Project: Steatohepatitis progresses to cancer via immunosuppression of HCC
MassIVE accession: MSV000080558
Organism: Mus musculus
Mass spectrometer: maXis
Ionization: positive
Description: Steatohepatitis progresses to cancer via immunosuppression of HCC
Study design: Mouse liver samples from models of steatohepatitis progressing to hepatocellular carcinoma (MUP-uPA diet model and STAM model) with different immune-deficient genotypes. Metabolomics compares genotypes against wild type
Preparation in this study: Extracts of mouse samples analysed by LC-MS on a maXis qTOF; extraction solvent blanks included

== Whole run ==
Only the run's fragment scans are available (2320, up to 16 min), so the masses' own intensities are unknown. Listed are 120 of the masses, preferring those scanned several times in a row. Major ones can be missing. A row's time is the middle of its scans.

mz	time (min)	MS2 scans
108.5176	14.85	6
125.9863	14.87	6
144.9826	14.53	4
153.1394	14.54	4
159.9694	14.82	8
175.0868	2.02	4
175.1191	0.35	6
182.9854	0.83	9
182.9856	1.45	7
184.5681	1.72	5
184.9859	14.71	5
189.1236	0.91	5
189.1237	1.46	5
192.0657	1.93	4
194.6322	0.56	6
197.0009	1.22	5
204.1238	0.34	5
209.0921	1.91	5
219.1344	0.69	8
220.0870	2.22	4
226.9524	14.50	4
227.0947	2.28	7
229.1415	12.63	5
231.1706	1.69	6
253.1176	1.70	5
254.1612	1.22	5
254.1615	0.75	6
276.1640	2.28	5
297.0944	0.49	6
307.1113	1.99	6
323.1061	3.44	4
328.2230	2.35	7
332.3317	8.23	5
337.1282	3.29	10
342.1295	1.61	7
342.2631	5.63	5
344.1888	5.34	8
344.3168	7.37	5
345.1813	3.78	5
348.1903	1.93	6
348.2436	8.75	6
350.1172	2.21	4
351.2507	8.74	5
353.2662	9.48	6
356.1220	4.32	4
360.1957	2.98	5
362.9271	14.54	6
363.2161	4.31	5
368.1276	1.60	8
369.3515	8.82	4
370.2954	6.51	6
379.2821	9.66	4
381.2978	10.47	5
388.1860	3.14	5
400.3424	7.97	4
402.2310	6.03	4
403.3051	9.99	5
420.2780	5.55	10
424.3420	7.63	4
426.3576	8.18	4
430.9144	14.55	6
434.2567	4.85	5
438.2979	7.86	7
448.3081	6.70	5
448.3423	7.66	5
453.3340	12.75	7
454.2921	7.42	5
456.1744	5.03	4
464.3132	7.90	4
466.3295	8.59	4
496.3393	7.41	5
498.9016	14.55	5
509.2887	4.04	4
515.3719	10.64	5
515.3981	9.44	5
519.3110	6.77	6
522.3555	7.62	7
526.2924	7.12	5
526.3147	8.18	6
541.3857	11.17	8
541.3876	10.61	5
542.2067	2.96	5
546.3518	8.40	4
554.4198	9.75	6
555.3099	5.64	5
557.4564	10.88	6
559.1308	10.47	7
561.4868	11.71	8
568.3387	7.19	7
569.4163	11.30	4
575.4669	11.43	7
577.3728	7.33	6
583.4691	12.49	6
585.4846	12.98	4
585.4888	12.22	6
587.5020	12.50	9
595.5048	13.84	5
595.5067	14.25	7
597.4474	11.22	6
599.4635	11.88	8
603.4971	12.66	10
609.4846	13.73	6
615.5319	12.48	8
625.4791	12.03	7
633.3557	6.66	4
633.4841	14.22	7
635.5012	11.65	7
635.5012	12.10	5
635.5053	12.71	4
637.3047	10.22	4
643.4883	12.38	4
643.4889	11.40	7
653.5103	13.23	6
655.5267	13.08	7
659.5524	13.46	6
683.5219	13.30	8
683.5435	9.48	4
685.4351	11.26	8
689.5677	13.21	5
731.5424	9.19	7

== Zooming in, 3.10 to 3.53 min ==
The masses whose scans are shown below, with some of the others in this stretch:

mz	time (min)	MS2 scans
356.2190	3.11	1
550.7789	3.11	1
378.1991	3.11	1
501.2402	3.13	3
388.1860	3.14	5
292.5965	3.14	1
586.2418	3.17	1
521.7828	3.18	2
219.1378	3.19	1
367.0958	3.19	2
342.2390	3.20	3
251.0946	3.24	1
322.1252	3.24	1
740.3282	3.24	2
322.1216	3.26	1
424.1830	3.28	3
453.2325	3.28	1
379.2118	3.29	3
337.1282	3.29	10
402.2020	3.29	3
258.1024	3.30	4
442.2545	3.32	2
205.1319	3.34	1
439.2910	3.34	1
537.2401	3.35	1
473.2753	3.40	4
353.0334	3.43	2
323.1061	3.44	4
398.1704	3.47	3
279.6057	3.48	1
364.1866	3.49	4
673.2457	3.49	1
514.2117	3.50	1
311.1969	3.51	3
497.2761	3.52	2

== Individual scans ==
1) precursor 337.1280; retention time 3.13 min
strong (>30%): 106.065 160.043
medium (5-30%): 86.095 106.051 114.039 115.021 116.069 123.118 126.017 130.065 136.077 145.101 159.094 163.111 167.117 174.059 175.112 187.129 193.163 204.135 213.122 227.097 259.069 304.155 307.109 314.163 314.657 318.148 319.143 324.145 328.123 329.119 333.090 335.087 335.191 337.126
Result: Small ions: 145.101 C11H13+, 123.118 C9H15+, 116.069 C5H10NO2+, 86.095 C5H12N+. Formula: undetermined. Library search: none.

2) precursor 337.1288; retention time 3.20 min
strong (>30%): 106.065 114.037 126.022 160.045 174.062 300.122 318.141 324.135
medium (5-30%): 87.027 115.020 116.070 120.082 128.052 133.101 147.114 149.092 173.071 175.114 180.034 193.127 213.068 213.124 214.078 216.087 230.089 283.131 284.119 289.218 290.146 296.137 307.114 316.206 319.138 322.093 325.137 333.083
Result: Small ions: 116.070 C5H10NO2+. Formula: undetermined. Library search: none.

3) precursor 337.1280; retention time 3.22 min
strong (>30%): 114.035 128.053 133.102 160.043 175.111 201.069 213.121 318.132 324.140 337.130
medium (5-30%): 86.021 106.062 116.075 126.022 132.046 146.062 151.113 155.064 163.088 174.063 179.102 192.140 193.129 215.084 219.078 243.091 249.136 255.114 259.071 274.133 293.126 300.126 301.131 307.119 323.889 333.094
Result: Losses from the precursor: CH2O to 307.119. Small ions: 133.102 C10H13+. Formula: undetermined. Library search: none.

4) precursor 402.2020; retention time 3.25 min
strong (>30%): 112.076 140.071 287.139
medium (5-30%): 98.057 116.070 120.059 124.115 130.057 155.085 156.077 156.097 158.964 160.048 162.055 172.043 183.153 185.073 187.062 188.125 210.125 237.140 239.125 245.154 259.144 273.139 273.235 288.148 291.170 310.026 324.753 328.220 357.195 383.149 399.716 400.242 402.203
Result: C21H28N3O5+; most likely C21H27N3O5 as [M+H]+. No structure assigned. This scan alone may not settle the call.
Assigned peaks: m/z 112.076 C6H10NO+; m/z 116.070 C5H10NO2+; m/z 140.071 C7H10NO2+; m/z 155.085 C12H11+; m/z 156.077 C6H10N3O2+; m/z 162.055 C9H8NO2+; m/z 237.140 C16H17N2+; m/z 245.154 C16H21O2+; m/z 259.144 C15H19N2O2+; m/z 273.139 C19H17N2+; m/z 287.139 C16H19N2O3+; m/z 288.148 C19H18N3+; m/z 291.170 C16H23N2O3+; m/z 402.203 precursor

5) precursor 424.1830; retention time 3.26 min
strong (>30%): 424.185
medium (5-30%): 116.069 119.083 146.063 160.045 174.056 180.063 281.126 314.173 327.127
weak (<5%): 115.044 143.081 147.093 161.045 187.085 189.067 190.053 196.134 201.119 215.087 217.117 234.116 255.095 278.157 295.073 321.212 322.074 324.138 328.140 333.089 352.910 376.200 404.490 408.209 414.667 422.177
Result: Comes out with scan 4, and the two masses fit one molecule, C21H27N3O5, as [M+H]+ there and [M+Na]+ here. That would make the ion C21H27N3NaO5+.
Assigned peaks: m/z 116.069 C5H10NO2+; m/z 143.081 C6H11N2O2+; m/z 147.093 C9H11N2+; m/z 161.045 C6H9O5+; m/z 174.056 C10H8NO2+; m/z 196.134 C11H18NO2+; m/z 201.119 C7H18N2NaO3+; m/z 424.185 precursor

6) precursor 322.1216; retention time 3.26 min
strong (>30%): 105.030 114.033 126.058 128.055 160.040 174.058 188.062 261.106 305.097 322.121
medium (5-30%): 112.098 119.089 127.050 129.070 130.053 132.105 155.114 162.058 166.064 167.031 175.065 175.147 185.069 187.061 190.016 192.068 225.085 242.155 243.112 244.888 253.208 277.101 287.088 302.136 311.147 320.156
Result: Losses from the precursor: NH3 to 305.097, CH3NO to 277.101, HPO3 to 242.155. Small ions: 129.070 C10H9+. Formula: undetermined. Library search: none.

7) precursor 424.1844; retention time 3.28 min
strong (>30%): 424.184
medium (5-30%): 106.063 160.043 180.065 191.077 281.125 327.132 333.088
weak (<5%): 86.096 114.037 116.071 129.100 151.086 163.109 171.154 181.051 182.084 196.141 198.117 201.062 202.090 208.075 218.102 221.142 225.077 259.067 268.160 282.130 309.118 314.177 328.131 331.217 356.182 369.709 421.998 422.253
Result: Comes out with scan 4, and the two masses fit one molecule, C21H27N3O5, as [M+H]+ there and [M+Na]+ here. That would make the ion C21H27N3NaO5+.
Assigned peaks: m/z 86.096 C5H12N+; m/z 106.063 C5H9NNa+; m/z 116.071 C5H10NO2+; m/z 151.086 C8H11N2O+; m/z 191.077 C8H12N2NaO2+; m/z 196.141 C8H19N3NaO+; m/z 201.062 C9H10N2NaO2+; m/z 218.102 C9H16NO5+; m/z 225.077 C11H13O5+; m/z 259.067 C11H12N2NaO4+; m/z 281.125 C15H18N2NaO2+; m/z 309.118 C16H18N2NaO3+; m/z 314.177 C19H24NO3+; m/z 424.184 precursor

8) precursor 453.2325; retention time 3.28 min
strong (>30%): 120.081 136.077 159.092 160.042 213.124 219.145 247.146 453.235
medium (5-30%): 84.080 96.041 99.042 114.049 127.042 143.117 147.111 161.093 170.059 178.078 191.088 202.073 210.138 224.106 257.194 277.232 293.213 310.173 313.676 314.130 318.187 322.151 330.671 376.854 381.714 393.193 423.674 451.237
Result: Small ions: 147.111 C6H15N2O2+, 120.081 C8H10N+, 84.080 C5H10N+. Formula: undetermined. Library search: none.

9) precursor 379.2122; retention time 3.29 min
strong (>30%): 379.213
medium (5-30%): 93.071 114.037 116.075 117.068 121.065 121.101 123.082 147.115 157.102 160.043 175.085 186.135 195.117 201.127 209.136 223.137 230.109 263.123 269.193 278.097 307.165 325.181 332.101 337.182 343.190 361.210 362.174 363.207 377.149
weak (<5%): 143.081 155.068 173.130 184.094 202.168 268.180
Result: Ion formula probably C21H31O6+. This scan alone may not settle the call.

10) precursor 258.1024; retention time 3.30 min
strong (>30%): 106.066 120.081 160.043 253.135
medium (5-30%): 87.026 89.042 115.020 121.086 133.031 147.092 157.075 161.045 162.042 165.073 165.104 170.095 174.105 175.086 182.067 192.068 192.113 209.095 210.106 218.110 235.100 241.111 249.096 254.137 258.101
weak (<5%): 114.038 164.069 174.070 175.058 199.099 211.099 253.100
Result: Small ions: 106.066 C7H8N+. Formula: undetermined. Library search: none.

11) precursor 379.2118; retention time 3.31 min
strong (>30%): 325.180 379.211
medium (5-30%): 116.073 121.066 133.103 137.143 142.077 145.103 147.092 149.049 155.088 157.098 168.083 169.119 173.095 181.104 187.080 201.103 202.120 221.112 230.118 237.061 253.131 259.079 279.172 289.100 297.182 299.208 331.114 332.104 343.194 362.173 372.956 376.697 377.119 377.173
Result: Ion formula probably C21H31O6+.

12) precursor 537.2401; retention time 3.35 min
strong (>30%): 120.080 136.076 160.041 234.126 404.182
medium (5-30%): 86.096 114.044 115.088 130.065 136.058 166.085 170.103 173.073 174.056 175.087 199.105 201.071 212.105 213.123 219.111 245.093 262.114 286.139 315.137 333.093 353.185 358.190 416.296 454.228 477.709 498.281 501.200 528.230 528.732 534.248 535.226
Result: Small ions: 130.065 C9H8N+, 115.088 C5H11N2O+, 86.096 C5H12N+. Formula: undetermined. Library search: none.

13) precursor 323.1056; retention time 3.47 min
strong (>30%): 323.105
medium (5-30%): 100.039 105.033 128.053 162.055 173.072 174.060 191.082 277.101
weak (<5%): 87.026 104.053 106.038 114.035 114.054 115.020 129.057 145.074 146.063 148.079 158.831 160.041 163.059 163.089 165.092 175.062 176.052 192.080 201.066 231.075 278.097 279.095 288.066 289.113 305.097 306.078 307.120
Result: C15H19N2O4S+; most likely C15H18N2O4S as [M+H]+. No structure assigned. Likely class: Carboxylic acids and derivatives.
Assigned peaks: m/z 87.026 C4H7S+; m/z 100.039 C4H6NO2+; m/z 104.053 C4H10NS+; m/z 105.033 C7H5O+; m/z 114.054 C5H8NO2+; m/z 115.020 C5H7OS+; m/z 128.053 C6H10NS+; m/z 146.063 C6H12NOS+; m/z 148.079 C6H14NOS+; m/z 160.041 C9H6NO2+; m/z 162.055 C9H8NO2+; m/z 165.092 C10H13O2+; m/z 173.072 C10H9N2O+; m/z 174.060 C7H12NO2S+; m/z 176.052 C10H10NS+; m/z 191.082 C10H11N2O2+; m/z 192.080 C14H10N+; m/z 201.066 C11H9N2O2+; m/z 231.075 C12H11N2O3+ (loss of C3H8OS); m/z 277.101 C14H17N2O2S+ (loss of CH2O2); m/z 288.066 C15H14NO3S+ (loss of H2O + NH3); m/z 305.097 C15H17N2O3S+ (loss of H2O); m/z 306.078 C15H16NO4S+ (loss of NH3); m/z 323.105 precursor
Ranked candidates for C15H18N2O4S [M+H]+: CC1(C)SC(CNC(=O)C(=O)c2ccccc2)NC1C(=O)O (in silico): 0.12; CC1(C)SC(C(C=O)NC(=O)c2ccccc2)NC1C(=O)O (in silico): 0.03; not listed: 0.85

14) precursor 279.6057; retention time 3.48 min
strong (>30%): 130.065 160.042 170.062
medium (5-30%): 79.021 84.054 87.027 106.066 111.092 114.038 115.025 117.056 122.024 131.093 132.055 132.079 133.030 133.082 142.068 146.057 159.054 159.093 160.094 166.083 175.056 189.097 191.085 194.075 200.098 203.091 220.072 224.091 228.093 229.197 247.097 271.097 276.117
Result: Formula: undetermined. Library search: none.

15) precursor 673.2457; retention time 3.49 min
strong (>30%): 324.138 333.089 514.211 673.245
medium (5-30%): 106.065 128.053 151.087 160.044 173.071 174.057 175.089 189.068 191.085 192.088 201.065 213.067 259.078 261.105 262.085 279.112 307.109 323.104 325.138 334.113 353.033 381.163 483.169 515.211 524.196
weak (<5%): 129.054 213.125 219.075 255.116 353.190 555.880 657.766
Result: Ion formula probably C31H41N6O7S2+.
Assigned peaks: m/z 106.065 C7H8N+; m/z 128.053 C6H10NS+; m/z 129.054 C6H9O3+; m/z 151.087 C8H11N2O+; m/z 160.044 C6H10NO2S+; m/z 173.071 C10H9N2O+; m/z 175.089 C7H15N2OS+; m/z 261.105 C14H17N2OS+; m/z 673.245 precursor
Ranked candidates for C31H40N6O7S2 [M+H]+: CC1(C)SC(CNC(=O)C(NC(=O)C(NC(=O)C(N)c2ccccc2)C2NC(C(=O)O)C(C)(C)S2)c2ccccc2)NC1C(=O)O: 0.20; CC1(C)CNC(CN(C(=O)O)C(=O)C(NC(=O)C(NC(=O)C(N)c2ccccc2)C2NC(C(=O)O)C(C)(C)S2)c2ccccc2)S1 (in silico): 0.05; not listed: 0.75

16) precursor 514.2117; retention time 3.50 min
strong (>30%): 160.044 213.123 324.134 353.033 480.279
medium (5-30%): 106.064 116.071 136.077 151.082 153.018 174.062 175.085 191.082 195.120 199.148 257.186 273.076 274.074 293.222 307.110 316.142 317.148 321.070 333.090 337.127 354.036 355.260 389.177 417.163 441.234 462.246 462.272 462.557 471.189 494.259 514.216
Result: Small ions: 116.071 C5H10NO2+. Formula: undetermined. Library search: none.

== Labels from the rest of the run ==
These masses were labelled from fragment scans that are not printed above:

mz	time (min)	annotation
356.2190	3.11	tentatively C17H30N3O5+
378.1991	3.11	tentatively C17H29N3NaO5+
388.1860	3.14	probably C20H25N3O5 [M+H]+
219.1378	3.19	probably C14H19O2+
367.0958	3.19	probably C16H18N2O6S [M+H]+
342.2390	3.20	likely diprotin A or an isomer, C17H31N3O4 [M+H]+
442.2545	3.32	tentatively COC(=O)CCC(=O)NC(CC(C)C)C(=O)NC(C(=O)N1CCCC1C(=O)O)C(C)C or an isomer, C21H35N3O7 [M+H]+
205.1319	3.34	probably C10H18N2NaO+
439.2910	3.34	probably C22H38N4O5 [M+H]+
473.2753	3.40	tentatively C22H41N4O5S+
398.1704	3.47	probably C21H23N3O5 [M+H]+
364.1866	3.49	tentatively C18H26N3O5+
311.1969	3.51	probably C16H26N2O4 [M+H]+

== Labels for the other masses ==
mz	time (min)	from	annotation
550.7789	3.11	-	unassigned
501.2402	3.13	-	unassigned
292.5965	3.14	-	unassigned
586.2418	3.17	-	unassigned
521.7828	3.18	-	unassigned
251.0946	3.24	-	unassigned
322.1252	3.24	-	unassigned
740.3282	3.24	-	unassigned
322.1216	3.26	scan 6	unassigned
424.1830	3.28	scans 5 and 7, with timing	probably [M+Na]+ of the molecule that gives 402.2020 (C21H27N3O5)
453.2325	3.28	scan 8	unassigned
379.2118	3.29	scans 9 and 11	tentatively C21H31O6+
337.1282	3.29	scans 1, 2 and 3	unassigned
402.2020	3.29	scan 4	probably C21H27N3O5 [M+H]+
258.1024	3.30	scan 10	unassigned
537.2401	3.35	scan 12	unassigned
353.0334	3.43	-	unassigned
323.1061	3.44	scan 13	probably C15H18N2O4S [M+H]+
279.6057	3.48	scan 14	unassigned
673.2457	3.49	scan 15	tentatively C31H41N6O7S2+
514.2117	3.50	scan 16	unassigned
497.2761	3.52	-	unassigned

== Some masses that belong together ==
- At 3.29 min, 2 masses probably come from one molecule, C21H27N3O5: 402.2020 [M+H]+ and 424.1830 [M+Na]+.